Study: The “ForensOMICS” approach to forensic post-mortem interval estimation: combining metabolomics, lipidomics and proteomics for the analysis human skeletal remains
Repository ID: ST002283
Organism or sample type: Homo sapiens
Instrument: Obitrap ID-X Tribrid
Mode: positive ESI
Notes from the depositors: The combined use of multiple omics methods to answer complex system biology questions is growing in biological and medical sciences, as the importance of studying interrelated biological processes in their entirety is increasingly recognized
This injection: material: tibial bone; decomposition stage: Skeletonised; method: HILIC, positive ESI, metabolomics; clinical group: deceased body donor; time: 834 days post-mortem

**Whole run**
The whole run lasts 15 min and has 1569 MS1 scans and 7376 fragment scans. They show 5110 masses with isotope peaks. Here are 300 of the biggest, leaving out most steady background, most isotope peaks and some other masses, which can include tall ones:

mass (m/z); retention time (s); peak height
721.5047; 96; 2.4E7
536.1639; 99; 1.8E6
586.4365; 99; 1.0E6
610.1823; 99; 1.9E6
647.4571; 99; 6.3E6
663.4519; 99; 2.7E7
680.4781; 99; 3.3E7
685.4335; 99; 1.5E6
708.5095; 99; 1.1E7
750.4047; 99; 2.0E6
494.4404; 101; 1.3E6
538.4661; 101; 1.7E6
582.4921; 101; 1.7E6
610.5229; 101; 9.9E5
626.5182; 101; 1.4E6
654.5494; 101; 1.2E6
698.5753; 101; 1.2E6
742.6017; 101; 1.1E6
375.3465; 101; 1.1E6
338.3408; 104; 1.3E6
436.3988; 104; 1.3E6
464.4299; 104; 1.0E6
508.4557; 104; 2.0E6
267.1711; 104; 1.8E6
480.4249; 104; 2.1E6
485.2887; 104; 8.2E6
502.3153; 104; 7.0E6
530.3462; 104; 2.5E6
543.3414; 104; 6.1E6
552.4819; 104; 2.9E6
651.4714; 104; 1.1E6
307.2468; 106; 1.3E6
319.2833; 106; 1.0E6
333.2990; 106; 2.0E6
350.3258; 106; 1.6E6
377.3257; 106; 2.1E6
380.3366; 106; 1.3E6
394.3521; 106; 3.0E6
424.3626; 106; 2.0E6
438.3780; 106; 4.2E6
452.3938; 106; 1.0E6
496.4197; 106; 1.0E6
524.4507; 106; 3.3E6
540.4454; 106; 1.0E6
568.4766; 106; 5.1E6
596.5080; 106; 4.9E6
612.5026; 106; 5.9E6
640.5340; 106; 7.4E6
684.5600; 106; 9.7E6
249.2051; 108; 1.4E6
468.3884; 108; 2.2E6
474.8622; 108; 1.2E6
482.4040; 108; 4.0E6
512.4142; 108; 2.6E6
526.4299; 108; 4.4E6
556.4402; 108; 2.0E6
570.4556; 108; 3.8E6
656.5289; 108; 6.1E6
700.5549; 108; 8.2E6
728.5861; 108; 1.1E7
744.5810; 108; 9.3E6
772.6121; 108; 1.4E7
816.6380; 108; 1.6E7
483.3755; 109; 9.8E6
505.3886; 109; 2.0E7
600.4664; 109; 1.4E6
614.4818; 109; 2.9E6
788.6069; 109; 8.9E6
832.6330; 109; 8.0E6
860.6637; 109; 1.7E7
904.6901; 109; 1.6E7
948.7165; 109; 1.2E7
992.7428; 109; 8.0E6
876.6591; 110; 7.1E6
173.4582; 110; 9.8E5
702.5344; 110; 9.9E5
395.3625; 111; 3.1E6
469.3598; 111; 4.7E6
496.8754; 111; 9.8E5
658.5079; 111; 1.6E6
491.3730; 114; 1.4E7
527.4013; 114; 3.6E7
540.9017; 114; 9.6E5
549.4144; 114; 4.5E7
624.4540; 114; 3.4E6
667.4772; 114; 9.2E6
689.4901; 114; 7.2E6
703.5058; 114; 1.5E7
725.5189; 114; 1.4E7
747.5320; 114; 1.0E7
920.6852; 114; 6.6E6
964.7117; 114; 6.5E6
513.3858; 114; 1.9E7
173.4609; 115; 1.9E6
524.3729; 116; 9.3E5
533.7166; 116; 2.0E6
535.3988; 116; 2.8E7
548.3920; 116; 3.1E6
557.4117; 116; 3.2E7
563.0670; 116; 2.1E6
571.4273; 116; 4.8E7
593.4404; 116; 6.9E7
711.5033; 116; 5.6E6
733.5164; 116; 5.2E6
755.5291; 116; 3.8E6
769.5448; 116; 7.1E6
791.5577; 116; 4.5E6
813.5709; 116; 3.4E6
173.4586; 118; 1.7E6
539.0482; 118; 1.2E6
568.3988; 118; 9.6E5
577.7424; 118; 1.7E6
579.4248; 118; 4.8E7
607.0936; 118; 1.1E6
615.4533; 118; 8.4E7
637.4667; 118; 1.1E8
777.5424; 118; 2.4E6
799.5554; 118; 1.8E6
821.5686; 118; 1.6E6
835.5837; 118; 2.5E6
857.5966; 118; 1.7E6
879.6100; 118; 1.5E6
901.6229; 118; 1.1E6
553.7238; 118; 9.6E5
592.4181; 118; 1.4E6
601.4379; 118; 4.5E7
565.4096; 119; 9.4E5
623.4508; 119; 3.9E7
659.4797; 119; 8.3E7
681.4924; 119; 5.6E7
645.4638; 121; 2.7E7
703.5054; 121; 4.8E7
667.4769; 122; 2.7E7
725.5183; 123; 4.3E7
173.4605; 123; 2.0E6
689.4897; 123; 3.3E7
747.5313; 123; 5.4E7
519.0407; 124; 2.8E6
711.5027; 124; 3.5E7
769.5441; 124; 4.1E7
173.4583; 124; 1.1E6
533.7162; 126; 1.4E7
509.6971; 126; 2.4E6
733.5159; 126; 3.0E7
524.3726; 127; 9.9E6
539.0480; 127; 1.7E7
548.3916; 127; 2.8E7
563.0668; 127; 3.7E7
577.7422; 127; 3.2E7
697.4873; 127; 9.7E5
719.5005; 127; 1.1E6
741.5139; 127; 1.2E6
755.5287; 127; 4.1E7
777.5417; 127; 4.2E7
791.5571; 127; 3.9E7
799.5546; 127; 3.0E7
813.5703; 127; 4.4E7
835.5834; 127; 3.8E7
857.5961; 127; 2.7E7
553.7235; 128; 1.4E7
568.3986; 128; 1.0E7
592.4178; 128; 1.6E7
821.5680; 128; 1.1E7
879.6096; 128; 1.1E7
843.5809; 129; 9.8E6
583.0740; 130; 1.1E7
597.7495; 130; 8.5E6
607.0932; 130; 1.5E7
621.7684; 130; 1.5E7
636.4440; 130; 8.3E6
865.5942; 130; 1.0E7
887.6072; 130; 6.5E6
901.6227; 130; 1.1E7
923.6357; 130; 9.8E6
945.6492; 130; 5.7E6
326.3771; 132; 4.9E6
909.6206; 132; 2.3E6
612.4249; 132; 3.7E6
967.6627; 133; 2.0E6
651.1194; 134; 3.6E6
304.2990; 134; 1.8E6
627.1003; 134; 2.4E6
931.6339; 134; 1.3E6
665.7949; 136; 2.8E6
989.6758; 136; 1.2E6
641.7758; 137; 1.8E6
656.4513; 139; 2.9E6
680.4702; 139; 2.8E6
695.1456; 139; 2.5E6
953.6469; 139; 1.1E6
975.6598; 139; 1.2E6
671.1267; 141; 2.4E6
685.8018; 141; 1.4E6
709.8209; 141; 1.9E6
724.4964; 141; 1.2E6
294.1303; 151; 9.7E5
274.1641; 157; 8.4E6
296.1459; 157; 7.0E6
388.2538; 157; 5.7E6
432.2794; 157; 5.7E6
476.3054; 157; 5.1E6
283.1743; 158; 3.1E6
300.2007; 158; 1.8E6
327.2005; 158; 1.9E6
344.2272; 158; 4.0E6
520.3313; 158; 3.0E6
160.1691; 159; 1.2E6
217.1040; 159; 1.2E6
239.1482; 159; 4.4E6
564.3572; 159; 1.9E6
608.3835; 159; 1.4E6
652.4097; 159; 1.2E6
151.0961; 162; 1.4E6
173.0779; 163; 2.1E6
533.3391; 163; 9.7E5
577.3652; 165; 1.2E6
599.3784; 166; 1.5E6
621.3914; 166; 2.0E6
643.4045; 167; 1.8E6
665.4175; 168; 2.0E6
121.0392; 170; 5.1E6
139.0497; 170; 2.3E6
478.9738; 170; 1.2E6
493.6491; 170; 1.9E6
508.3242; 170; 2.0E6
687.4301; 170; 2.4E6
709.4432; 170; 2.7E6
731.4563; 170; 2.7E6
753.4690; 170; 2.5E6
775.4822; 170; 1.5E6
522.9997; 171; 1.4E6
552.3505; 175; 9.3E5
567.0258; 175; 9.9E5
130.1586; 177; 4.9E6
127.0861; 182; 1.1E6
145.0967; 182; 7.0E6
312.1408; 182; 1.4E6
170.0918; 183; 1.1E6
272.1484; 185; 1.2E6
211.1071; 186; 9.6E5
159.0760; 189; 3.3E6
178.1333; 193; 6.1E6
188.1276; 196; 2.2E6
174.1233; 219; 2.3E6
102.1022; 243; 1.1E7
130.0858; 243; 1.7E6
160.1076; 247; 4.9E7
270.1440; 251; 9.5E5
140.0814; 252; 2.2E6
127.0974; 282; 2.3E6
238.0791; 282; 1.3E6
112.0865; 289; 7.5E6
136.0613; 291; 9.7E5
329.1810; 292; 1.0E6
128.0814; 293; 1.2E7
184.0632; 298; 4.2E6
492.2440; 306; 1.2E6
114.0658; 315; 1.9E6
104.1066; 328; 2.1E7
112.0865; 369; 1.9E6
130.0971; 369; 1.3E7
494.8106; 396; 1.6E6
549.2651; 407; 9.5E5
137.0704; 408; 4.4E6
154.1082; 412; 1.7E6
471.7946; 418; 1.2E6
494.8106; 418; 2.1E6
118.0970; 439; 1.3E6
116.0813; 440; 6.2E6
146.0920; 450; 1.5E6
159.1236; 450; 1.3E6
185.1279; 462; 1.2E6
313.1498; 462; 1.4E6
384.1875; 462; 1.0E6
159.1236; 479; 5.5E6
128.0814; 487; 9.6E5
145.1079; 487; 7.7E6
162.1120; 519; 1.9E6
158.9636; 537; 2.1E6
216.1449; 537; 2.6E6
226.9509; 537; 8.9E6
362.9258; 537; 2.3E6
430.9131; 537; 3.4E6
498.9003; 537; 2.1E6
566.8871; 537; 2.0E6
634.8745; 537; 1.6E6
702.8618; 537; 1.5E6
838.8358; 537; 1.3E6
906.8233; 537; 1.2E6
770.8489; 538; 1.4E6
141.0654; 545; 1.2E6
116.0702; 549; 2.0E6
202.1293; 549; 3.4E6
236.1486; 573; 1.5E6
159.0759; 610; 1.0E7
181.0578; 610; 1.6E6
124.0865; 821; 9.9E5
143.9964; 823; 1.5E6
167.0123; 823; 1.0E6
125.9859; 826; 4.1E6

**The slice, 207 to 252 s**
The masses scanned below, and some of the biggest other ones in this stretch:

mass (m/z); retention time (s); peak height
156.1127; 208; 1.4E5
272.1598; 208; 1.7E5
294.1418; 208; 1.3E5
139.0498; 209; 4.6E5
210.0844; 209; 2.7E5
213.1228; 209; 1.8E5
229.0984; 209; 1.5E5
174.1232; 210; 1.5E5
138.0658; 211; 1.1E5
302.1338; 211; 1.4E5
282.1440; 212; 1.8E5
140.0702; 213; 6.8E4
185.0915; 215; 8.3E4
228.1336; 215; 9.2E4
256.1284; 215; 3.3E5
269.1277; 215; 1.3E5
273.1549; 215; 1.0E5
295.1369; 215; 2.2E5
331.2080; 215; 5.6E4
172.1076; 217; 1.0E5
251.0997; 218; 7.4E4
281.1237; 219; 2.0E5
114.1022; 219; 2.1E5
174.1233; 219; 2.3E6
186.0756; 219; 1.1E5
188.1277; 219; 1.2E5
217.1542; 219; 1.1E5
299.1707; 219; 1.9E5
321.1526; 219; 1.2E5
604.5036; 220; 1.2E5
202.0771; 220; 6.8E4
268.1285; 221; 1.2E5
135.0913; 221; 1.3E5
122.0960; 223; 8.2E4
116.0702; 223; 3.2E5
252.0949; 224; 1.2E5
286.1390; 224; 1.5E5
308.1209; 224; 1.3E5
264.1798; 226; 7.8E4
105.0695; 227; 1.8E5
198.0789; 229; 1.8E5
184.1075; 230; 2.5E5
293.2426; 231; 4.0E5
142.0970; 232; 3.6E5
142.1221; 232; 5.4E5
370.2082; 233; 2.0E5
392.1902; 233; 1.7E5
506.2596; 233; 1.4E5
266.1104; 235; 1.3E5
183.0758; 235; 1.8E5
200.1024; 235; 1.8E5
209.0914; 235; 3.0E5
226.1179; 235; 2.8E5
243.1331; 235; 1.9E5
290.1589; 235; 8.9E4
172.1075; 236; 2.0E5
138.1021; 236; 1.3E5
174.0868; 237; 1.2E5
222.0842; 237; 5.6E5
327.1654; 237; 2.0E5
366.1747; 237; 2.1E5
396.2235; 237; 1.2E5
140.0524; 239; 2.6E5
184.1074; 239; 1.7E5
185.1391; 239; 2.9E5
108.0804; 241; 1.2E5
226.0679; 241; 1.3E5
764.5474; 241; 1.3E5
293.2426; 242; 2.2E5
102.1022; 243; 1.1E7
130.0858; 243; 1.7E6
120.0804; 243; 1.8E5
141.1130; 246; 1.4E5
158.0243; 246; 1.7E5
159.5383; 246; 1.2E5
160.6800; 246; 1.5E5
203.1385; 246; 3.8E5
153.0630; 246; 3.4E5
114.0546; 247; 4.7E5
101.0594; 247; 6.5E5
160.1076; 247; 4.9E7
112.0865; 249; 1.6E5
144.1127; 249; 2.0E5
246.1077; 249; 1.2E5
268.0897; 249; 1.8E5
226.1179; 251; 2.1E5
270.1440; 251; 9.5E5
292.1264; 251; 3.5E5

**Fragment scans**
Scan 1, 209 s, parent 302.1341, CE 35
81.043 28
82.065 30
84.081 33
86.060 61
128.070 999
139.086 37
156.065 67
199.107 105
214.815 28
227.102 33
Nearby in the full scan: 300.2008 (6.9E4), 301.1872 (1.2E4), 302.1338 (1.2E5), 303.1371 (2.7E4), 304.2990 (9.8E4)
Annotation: C12H20N3O6+; most likely C12H19N3O6 as [M+H]+. No structure assigned.
Peak formulas, by exact mass: 86.060: C4H8NO+; 128.070: C6H10NO2+ loss of C6H10N2O4; 156.065: C7H10NO3+ loss of C5H10N2O3; 199.107: C9H15N2O3+ loss of C3H5NO3
Structure candidates for C12H19N3O6 [M+H]+, most likely first: COC(=O)N1CCCC1C(=O)NC(C)C(=O)NCC(=O)O (in silico) 0.21; something else 0.79

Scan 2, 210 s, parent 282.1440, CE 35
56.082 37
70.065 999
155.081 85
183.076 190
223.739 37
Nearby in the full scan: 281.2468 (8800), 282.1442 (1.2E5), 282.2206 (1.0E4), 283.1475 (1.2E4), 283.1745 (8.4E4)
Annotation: Ion formula probably C13H20N3O4+.
Peak formulas, by exact mass: 70.065: C4H8N+; 155.081: C7H11N2O2+ loss of C6H9NO2; 183.076: C8H11N2O3+ loss of C5H9NO

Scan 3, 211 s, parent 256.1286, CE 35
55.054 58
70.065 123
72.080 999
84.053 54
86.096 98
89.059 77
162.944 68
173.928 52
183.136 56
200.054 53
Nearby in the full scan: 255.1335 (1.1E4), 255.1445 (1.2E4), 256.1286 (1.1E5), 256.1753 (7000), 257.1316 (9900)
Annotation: The ion is C11H18N3O4+.
Peak formulas, by exact mass: 55.054: C4H7+; 70.065: C4H8N+ loss of C7H10N2O4; 72.080: C4H10N+ loss of C7H8N2O4; 86.096: C5H12N+ loss of C6H6N2O4; 89.059: C4H9O2+ loss of C7H9N3O2

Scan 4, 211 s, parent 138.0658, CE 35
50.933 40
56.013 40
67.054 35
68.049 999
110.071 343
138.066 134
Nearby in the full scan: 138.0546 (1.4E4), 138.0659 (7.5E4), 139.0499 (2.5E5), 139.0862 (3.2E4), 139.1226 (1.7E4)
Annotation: The ion is C6H8N3O+.
Peak formulas, by exact mass: 56.013: C2H2NO+ loss of C4H6N2; 68.049: C4H6N+ loss of C2H2N2O; 110.071: C5H8N3+ loss of CO; 138.066: C6H8N3O+ (precursor)

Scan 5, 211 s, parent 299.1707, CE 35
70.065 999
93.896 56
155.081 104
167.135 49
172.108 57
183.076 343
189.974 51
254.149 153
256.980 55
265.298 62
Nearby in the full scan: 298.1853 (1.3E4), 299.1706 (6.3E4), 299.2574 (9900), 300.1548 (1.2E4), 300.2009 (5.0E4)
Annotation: The ion is C13H23N4O4+.
Peak formulas, by exact mass: 70.065: C4H8N+; 155.081: C7H11N2O2+ loss of C6H12N2O2; 172.108: C7H14N3O2+ loss of C6H9NO2; 183.076: C8H11N2O3+ loss of C5H12N2O; 254.149: C12H20N3O3+ loss of CH3NO

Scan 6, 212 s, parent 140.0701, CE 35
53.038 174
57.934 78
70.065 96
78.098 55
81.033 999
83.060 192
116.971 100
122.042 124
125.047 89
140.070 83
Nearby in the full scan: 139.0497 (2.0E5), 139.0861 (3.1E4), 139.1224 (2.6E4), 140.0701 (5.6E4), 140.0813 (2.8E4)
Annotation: The ion is C7H10NO2+.
Peak formulas, by exact mass: 53.038: C4H5+ loss of C3H5NO2; 70.065: C4H8N+ loss of C3H2O2; 81.033: C5H5O+ loss of C2H5NO; 140.070: C7H10NO2+ (precursor)

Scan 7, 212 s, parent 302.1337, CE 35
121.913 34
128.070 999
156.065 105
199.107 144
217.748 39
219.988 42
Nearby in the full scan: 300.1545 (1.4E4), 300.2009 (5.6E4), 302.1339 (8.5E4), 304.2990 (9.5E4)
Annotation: C12H20N3O6+; most likely C12H19N3O6 as [M+H]+. No structure assigned.
Peak formulas, by exact mass: 128.070: C6H10NO2+ loss of C6H10N2O4; 156.065: C7H10NO3+ loss of C5H10N2O3; 199.107: C9H15N2O3+ loss of C3H5NO3
Structure candidates for C12H19N3O6 [M+H]+, most likely first: COC(=O)N1CCCC1C(=O)NC(C)C(=O)NCC(=O)O (in silico) 0.21; something else 0.79

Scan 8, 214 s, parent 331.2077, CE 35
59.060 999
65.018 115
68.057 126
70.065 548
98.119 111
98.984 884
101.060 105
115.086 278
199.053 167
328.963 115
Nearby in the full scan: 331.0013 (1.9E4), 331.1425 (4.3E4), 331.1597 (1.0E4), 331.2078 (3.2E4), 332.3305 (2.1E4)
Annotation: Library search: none. No confident formula. The spectrum may be mixed.

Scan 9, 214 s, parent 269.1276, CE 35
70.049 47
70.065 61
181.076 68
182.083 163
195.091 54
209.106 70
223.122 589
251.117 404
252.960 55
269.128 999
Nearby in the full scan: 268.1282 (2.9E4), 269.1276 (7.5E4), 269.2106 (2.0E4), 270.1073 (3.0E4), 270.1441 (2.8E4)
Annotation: C16H17N2O2+; most likely C16H16N2O2 as [M+H]+. No structure assigned.
Peak formulas, by exact mass: 70.065: C4H8N+ loss of C12H9NO2; 181.076: C12H9N2+ loss of C4H8O2; 182.083: C12H10N2+•; 195.091: C13H11N2+ loss of C3H6O2; 209.106: C14H13N2+ loss of C2H4O2; 223.122: C15H15N2+ loss of CH2O2; 251.117: C16H15N2O+ loss of H2O; 269.128: C16H17N2O2+ (precursor)
Structure candidates for C16H16N2O2 [M+H]+, most likely first: O=C(O)CCCCc1nccc2c1[nH]c1ccccc12 (in silico) 0.12; CC(CC(=O)O)Cc1nccc2c1[nH]c1ccccc12 (in silico) 0.06; something else 0.82

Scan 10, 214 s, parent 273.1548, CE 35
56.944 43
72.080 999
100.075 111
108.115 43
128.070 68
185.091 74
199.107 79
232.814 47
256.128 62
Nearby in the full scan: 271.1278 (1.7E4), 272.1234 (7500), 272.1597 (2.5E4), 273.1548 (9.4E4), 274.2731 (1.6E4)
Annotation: C11H21N4O4+; most likely C11H20N4O4 as [M+H]+. No structure assigned.
Peak formulas, by exact mass: 72.080: C4H10N+; 100.075: C5H10NO+ loss of C6H11N3O3; 128.070: C6H10NO2+ loss of C5H11N3O2; 185.091: C8H13N2O3+ loss of C3H8N2O; 199.107: C9H15N2O3+ loss of C2H6N2O; 256.128: C11H18N3O4+ loss of NH3
Structure candidates for C11H20N4O4 [M+H]+, most likely first: CC(NC(=O)C(NC=O)C(C)C)C(=O)NCC(N)=O (in silico) 0.13; something else 0.87

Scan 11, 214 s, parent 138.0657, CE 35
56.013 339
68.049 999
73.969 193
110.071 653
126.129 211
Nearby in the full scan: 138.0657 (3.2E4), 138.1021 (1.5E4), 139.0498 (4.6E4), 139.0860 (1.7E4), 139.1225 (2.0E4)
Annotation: C6H8N3O+; most likely C6H7N3O as [M+H]+. No structure assigned. The spectrum may be mixed.
Peak formulas, by exact mass: 56.013: C2H2NO+ loss of C4H6N2; 68.049: C4H6N+ loss of C2H2N2O; 110.071: C5H8N3+ loss of CO
Structure candidates for C6H7N3O [M+H]+, most likely first: 1,3,4,5-tetrahydroimidazo[4,5-b]pyridin-2-one, O=c1[nH]c2c([nH]1)NCC=C2 0.07; 4-(1H-1,2,4-triazol-5-yl)but-3-enal, O=CCC=Cc1ncn[nH]1 0.04; 1,3,5,6-tetrahydroimidazo[4,5-b]pyridin-2-one, O=c1[nH]c2c([nH]1)=NCCC=2 0.04; something else 0.85

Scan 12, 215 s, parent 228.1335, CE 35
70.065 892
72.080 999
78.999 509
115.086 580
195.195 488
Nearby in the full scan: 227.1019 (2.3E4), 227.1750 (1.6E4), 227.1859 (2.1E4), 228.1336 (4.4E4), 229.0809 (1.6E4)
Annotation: Ion formula probably C10H18N3O3+.
Peak formulas, by exact mass: 70.065: C4H8N+ loss of C6H10N2O3; 72.080: C4H10N+ loss of C6H8N2O3; 115.086: C5H11N2O+ loss of C5H7NO2

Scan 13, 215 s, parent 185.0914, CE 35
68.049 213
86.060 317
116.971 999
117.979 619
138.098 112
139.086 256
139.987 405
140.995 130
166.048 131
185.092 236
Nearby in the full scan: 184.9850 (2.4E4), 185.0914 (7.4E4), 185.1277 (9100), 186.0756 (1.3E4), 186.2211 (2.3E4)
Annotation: Ion formula probably C8H13N2O3+. A better scan would help confirm this. Much of the strong signal is not assigned to this ion.

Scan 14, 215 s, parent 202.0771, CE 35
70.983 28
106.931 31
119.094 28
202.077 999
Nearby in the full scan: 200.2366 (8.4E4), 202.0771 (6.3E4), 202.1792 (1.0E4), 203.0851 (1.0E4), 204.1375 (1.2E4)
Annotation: Likely inorganic or metal-containing ion. A better scan would help confirm this.

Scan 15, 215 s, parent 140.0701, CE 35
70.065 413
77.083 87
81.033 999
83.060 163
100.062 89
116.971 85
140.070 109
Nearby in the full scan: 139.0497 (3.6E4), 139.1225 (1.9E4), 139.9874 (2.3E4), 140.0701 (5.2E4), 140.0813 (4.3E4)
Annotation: C7H10NO2+; most likely C7H9NO2 as [M+H]+. No structure assigned. The spectrum may be mixed.
Peak formulas, by exact mass: 70.065: C4H8N+ loss of C3H2O2; 81.033: C5H5O+ loss of C2H5NO; 140.070: C7H10NO2+ (precursor)
Structure candidates for C7H9NO2 [M+H]+, most likely first: N-(furan-2-ylmethyl)acetamide, CC(=O)NCc1ccco1 0.31; something else 0.69

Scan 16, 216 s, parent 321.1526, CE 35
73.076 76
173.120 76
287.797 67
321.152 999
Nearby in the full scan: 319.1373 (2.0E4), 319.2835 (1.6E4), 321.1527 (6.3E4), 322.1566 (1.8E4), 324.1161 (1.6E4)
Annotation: C13H22N4NaO4+; most likely C13H22N4O4 as [M+Na]+. No structure assigned. Another ion of the same compound would help confirm this.
Peak formulas, by exact mass: 73.076: C3H9N2+; 173.120: C12H15N+•; 321.152: C13H22N4NaO4+ (precursor)

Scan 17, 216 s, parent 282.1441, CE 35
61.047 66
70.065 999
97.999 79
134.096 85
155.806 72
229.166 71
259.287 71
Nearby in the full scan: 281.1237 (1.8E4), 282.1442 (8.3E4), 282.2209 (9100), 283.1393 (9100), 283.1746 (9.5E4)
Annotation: Ion formula probably C13H20N3O4+. A better scan would help confirm this.
Peak formulas, by exact mass: 70.065: C4H8N+; 134.096: C9H12N+ loss of C4H8N2O4

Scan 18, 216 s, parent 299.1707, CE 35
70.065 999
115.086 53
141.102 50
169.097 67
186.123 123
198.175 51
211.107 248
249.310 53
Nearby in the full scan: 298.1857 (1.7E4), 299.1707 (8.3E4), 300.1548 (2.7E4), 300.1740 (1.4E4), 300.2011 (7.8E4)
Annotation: Appears at about the same time as scan 16, and the two masses fit one molecule, C13H22N4O4, as [M+Na]+ there and [M+H]+ here. So this ion is probably C13H23N4O4+.
Peak formulas, by exact mass: 70.065: C4H8N+; 115.086: C5H11N2O+ loss of C8H12N2O3; 141.102: C7H13N2O+ loss of C6H10N2O3; 169.097: C8H13N2O2+ loss of C5H10N2O2; 186.123: C8H16N3O2+ loss of C5H7NO2; 211.107: C10H15N2O3+ loss of C3H8N2O
Structure candidates for C13H22N4O4 [M+H]+, most likely first: CC(=O)NC(C)C(=O)N1CCCC1C(=O)NC(C)C(N)=O 0.30; CC(=O)NC(C)C(=O)NC(C)C(=O)N1CCCC1C(N)=O (in silico) 0.06; something else 0.64

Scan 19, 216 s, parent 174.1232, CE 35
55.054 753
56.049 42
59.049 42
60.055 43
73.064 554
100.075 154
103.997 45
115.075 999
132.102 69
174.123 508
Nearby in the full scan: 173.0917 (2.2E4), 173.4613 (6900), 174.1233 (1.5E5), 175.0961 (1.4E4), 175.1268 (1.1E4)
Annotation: C7H16N3O2+; most likely C7H15N3O2 as [M+H]+. No structure assigned.
Peak formulas, by exact mass: 55.054: C4H7+ loss of C3H9N3O2; 56.049: C3H6N+ loss of C4H10N2O2; 59.049: C3H7O+ loss of C4H9N3O; 73.064: C4H9O+ loss of C3H7N3O; 100.075: C5H10NO+ loss of C2H6N2O; 115.075: C6H11O2+ loss of CH5N3; 132.102: C6H14NO2+ loss of CH2N2; 174.123: C7H16N3O2+ (precursor)

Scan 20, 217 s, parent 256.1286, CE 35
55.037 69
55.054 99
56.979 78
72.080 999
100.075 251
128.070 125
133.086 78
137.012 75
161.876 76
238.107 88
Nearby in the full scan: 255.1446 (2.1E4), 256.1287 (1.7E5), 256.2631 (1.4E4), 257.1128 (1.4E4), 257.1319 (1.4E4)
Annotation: Elutes with scan 10, and together they fit one molecule, C11H20N4O4, as [M+H]+ there and [M+H-NH3]+ here. That would make the ion C11H18N3O4+.
Peak formulas, by exact mass: 55.054: C4H7+; 72.080: C4H10N+ loss of C7H8N2O4; 100.075: C5H10NO+ loss of C6H8N2O3; 128.070: C6H10NO2+ loss of C5H8N2O2; 133.086: C6H13O3+ loss of C5H5N3O

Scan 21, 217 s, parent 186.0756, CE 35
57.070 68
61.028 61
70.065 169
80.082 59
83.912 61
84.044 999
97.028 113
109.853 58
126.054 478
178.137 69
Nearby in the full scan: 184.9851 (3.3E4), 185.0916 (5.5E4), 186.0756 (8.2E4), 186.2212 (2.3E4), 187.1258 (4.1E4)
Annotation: The ion is C8H12NO4+.
Peak formulas, by exact mass: 57.070: C4H9+ loss of C4H3NO4; 61.028: C2H5O2+ loss of C6H7NO2; 70.065: C4H8N+ loss of C4H4O4; 84.044: C4H6NO+ loss of C4H6O3; 97.028: C5H5O2+ loss of C3H7NO2; 126.054: C6H8NO2+ loss of C2H4O2

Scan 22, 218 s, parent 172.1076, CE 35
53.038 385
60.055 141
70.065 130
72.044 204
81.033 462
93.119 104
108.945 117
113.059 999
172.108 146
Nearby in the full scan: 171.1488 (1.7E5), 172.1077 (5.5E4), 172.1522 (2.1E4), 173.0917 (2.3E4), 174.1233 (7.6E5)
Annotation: C7H14N3O2+; most likely C7H13N3O2 as [M+H]+. No structure assigned.
Peak formulas, by exact mass: 53.038: C4H5+ loss of C3H9N3O2; 70.065: C4H8N+ loss of C3H6N2O2; 72.044: C3H6NO+ loss of C4H8N2O; 81.033: C5H5O+ loss of C2H9N3O; 113.059: C6H9O2+ loss of CH5N3; 172.108: C7H14N3O2+ (precursor)

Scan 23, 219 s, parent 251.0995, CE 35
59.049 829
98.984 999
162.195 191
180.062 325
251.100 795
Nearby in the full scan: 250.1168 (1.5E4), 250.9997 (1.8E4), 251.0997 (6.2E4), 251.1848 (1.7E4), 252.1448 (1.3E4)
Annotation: C10H16N2NaO4+; most likely C10H16N2O4 as [M+Na]+. No structure assigned. Another ion of the same compound would help confirm this.
Peak formulas, by exact mass: 59.049: C3H7O+ loss of C7H9N2NaO3; 180.062: C7H11NNaO3+ loss of C3H5NO; 251.100: C10H16N2NaO4+ (precursor)

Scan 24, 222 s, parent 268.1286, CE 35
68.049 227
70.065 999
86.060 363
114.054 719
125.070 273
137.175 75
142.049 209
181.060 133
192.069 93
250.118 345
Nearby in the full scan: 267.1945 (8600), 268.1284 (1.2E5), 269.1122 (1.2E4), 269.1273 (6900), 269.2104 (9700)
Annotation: C12H18N3O4+; most likely C12H17N3O4 as [M+H]+. No structure assigned.
Peak formulas, by exact mass: 68.049: C4H6N+; 70.065: C4H8N+ loss of C8H10N2O4; 86.060: C4H8NO+ loss of C8H10N2O3; 114.054: C5H8NO2+ loss of C7H10N2O2; 125.070: C6H9N2O+ loss of C6H9NO3; 142.049: C6H8NO3+ loss of C6H10N2O; 181.060: C8H9N2O3+ loss of C4H9NO; 250.118: C12H16N3O3+ loss of H2O

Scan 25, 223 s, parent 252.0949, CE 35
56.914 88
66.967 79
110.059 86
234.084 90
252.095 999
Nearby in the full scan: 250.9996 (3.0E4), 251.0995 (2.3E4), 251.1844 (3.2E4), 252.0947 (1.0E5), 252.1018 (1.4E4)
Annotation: The ion is C9H15N3NaO4+. Another ion of the same compound would help confirm this.
Peak formulas, by exact mass: 110.059: C6H8NO+ loss of C3H7N2NaO3; 234.084: C9H13N3NaO3+ loss of H2O; 252.095: C9H15N3NaO4+ (precursor)

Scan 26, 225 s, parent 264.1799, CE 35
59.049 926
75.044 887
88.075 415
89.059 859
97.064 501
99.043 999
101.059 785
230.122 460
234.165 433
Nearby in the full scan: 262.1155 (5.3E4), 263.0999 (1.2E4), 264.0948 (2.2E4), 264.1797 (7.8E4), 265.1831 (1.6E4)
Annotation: The ion is C12H26NO5+.
Peak formulas, by exact mass: 59.049: C3H7O+; 75.044: C3H7O2+ loss of C9H19NO3; 88.075: C4H10NO+ loss of C8H16O4; 89.059: C4H9O2+ loss of C8H17NO3; 97.064: C6H9O+; 99.043: C5H7O2+; 101.059: C5H9O2+ loss of C7H17NO3

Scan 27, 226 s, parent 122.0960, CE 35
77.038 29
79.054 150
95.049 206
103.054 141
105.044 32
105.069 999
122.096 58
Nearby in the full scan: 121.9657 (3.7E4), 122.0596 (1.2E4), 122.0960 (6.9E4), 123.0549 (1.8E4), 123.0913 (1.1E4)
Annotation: Phenethylamine, C8H11N, [M+H]+, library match (level 2). SMILES NCCc1ccccc1. (Benzene and substituted derivatives).
Peak formulas, by exact mass: 77.038: C6H5+ phenyl; 79.054: C6H7+ loss of C2H5N; 105.069: C8H9+ loss of NH3; 122.096: C8H12N+ (precursor)

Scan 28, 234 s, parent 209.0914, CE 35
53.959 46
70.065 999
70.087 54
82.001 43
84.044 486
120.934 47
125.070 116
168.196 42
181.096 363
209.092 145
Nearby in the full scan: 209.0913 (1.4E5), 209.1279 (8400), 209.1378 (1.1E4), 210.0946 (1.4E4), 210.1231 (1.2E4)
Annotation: The ion is C10H13N2O3+.
Peak formulas, by exact mass: 70.065: C4H8N+ loss of C6H5NO3; 84.044: C4H6NO+ loss of C6H7NO2; 125.070: C6H9N2O+ loss of C4H4O2; 181.096: C9H13N2O2+ loss of CO; 209.092: C10H13N2O3+ (precursor)

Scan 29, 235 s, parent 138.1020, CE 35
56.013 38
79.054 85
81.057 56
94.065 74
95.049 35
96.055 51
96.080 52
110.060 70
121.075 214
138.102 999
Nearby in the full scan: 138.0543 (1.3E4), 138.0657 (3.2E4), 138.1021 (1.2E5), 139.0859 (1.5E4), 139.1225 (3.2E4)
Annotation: The ion is C7H12N3+.
Peak formulas, by exact mass: 79.054: C6H7+ loss of CH5N3; 94.065: C6H8N+ loss of CH4N2; 96.055: C4H6N3+ loss of C3H6; 96.080: C6H10N+ loss of CH2N2; 121.075: C7H9N2+ loss of NH3; 138.102: C7H12N3+ (precursor)

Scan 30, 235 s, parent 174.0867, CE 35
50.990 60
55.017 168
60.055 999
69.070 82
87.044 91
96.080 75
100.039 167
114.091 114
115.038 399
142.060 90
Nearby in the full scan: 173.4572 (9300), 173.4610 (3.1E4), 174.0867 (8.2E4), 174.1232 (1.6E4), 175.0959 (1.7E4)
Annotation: C6H12N3O3+; most likely C6H11N3O3 as [M+H]+. No structure assigned.
Peak formulas, by exact mass: 55.017: C3H3O+ loss of C3H9N3O2; 69.070: C5H9+ loss of CH3N3O3; 87.044: C4H7O2+ loss of C2H5N3O; 100.039: C4H6NO2+ loss of C2H6N2O; 115.038: C5H7O3+ loss of CH5N3; 142.060: C5H8N3O2+ loss of CH4O

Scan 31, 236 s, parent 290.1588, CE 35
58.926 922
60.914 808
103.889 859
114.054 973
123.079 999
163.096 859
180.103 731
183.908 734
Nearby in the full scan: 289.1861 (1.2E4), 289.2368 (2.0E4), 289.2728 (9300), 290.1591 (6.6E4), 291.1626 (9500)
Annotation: Ion formula probably C13H24NO6+.

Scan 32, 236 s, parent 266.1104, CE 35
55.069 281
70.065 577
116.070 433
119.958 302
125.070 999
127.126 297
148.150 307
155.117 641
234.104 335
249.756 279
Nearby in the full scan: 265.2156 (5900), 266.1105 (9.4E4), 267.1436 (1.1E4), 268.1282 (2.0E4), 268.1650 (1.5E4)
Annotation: The ion is C10H17N3NaO4+. Likely class: Carboxylic acids and derivatives. Another ion of the same compound would help confirm this.
Peak formulas, by exact mass: 70.065: C4H8N+ loss of C6H9N2NaO4; 116.070: C5H10NO2+ loss of C5H7N2NaO2; 125.070: C6H9N2O+ loss of C4H8NNaO3; 155.117: C8H15N2O+ loss of C2H2NNaO3

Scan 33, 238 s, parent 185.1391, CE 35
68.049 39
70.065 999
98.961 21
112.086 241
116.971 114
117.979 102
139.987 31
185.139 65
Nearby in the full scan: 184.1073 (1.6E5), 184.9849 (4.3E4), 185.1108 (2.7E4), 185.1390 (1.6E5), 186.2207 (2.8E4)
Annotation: The ion is C8H17N4O+.
Peak formulas, by exact mass: 70.065: C4H8N+ loss of C4H9N3O; 112.086: C5H10N3+ loss of C3H7NO; 185.139: C8H17N4O+ (precursor)

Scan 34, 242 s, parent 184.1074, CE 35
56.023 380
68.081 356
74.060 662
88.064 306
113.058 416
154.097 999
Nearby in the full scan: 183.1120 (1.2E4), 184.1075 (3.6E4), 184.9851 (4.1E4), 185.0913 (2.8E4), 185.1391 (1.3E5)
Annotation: Ion formula probably C8H14N3O2+.
Peak formulas, by exact mass: 74.060: C3H8NO+ loss of C5H6N2O; 154.097: C7H12N3O+ loss of CH2O

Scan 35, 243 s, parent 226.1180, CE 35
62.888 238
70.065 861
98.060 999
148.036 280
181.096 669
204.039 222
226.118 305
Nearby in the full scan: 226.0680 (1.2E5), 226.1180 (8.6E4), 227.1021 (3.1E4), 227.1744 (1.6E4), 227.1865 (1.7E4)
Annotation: C10H16N3O3+; most likely C10H15N3O3 as [M+H]+. No structure assigned. The spectrum may be mixed.
Peak formulas, by exact mass: 70.065: C4H8N+ loss of C6H8N2O3; 98.060: C5H8NO+ loss of C5H8N2O2; 181.096: C9H13N2O2+ loss of CH3NO; 226.118: C10H16N3O3+ (precursor)

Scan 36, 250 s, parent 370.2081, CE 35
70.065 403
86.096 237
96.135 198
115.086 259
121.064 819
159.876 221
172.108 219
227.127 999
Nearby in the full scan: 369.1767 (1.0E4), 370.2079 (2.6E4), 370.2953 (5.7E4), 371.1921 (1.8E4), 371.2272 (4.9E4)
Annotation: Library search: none. No confident formula. The spectrum may be mixed.

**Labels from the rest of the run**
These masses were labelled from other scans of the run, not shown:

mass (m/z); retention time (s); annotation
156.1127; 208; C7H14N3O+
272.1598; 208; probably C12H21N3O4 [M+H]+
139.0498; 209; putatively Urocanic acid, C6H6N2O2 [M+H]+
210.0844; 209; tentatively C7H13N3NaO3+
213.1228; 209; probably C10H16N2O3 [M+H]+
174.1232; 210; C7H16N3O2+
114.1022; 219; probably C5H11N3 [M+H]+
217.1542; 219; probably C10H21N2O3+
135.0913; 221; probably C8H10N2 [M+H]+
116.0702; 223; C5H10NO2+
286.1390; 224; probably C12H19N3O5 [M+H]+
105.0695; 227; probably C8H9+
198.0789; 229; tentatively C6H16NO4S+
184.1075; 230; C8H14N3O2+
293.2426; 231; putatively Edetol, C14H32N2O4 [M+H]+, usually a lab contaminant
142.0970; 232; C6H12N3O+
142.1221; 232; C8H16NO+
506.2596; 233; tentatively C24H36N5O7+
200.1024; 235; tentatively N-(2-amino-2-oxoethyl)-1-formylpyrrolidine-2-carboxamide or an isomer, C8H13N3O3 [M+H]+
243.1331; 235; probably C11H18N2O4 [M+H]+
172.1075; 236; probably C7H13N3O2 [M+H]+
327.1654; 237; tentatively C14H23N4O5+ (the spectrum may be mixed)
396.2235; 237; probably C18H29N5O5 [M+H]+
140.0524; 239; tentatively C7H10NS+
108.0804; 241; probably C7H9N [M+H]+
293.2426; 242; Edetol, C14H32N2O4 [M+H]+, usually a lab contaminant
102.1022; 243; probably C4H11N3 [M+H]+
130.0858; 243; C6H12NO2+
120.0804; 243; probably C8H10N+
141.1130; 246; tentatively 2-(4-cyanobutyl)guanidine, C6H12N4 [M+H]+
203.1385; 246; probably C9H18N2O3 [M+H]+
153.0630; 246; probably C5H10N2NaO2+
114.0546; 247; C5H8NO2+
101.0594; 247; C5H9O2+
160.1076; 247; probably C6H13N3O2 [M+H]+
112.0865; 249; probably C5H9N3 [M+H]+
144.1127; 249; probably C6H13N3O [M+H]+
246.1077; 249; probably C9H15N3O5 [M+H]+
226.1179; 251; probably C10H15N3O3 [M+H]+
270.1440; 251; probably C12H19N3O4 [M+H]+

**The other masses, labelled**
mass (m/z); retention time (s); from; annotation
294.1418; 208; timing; probably [M+Na]+ of the molecule that gives 272.1598 (C12H21N3O4)
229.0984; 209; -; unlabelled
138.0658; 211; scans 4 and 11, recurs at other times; probably C6H7N3O [M+H]+ (the spectrum may be mixed) (perhaps background, or a peak's tail)
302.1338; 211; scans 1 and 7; probably C12H19N3O6 [M+H]+
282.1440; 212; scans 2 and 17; tentatively C13H20N3O4+
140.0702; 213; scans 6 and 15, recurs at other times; probably C7H9NO2 [M+H]+ (the spectrum may be mixed) (perhaps background, or a peak's tail)
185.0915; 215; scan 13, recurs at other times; tentatively C8H13N2O3+ (the spectrum may be mixed) (perhaps background, or a peak's tail)
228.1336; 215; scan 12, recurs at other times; tentatively C10H18N3O3+ (perhaps background, or a peak's tail)
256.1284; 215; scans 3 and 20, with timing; probably [M+H-NH3]+ of the molecule that gives 273.1549 (C11H20N4O4)
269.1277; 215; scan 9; probably C16H16N2O2 [M+H]+
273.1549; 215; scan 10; probably C11H20N4O4 [M+H]+
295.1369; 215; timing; probably [M+Na]+ of the molecule that gives 273.1549 (C11H20N4O4)
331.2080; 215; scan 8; unlabelled
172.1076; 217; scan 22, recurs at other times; probably C7H13N3O2 [M+H]+ (perhaps background, or a peak's tail)
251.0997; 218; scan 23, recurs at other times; probably C10H16N2O4 [M+Na]+ (perhaps background, or a peak's tail)
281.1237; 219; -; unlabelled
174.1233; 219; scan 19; probably C7H15N3O2 [M+H]+
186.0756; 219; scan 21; C8H12NO4+
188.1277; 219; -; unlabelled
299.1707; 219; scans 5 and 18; probably C13H22N4O4 [M+H]+
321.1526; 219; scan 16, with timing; probably [M+Na]+ of the molecule that gives 299.1707 (C13H22N4O4)
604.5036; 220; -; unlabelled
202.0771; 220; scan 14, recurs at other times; probably an inorganic or metal-containing ion (perhaps background, or a peak's tail)
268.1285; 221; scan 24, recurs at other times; probably C12H17N3O4 [M+H]+ (perhaps background, or a peak's tail)
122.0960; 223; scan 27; putatively Phenethylamine, C8H11N [M+H]+
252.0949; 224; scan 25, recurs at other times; probably C9H15N3NaO4+ (perhaps background, or a peak's tail)
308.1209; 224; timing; probably [M+Na]+ of the molecule that gives 286.1390 (C12H19N3O5)
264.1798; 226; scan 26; C12H26NO5+
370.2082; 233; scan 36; unlabelled
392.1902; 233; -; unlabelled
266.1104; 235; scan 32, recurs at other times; probably C10H17N3NaO4+ (perhaps background, or a peak's tail)
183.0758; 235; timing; probably [M+H-NH3]+ of the molecule that gives 200.1024 (C8H13N3O3)
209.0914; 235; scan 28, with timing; probably [M+H-NH3]+ of the molecule that gives 226.1179 (C10H15N3O3)
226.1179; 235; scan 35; probably C10H15N3O3 [M+H]+ (the spectrum may be mixed)
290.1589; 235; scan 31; tentatively C13H24NO6+
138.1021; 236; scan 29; C7H12N3+
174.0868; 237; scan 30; probably C6H11N3O3 [M+H]+
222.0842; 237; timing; probably [M+Na]+ of the molecule that gives 200.1024 (C8H13N3O3)
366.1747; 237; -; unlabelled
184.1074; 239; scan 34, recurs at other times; tentatively C8H14N3O2+ (perhaps background, or a peak's tail)
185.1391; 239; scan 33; C8H17N4O+
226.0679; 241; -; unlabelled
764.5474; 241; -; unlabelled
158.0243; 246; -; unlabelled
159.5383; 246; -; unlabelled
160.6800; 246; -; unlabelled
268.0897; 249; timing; probably [M+Na]+ of the molecule that gives 246.1077 (C9H15N3O5)
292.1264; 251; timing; probably [M+Na]+ of the molecule that gives 270.1440 (C12H19N3O4)

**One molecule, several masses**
- At 208 s, 2 masses probably come from one molecule, C12H21N3O4: 272.1598 [M+H]+ and 294.1418 [M+Na]+.
- At 215 s, 3 masses probably come from one molecule, C11H20N4O4: 273.1549 [M+H]+, 295.1369 [M+Na]+ and 256.1284 [M+H-NH3]+.
- At 219 s, 2 masses probably come from one molecule, C13H22N4O4: 299.1707 [M+H]+ and 321.1526 [M+Na]+.
- At 224 s, 2 masses probably come from one molecule, C12H19N3O5: 286.1390 [M+H]+ and 308.1209 [M+Na]+.
- At 235 s, 3 masses probably come from one molecule, tentatively N-(2-amino-2-oxoethyl)-1-formylpyrrolidine-2-carboxamide or an isomer (C8H13N3O3): 200.1024 [M+H]+, 222.0842 [M+Na]+ and 183.0758 [M+H-NH3]+.
- At 235 s, 2 masses probably come from one molecule, C10H15N3O3: 226.1179 [M+H]+ and 209.0914 [M+H-NH3]+.
- At 249 s, 2 masses probably come from one molecule, C9H15N3O5: 246.1077 [M+H]+ and 268.0897 [M+Na]+.
- At 251 s, 2 masses probably come from one molecule, C12H19N3O4: 270.1440 [M+H]+ and 292.1264 [M+Na]+.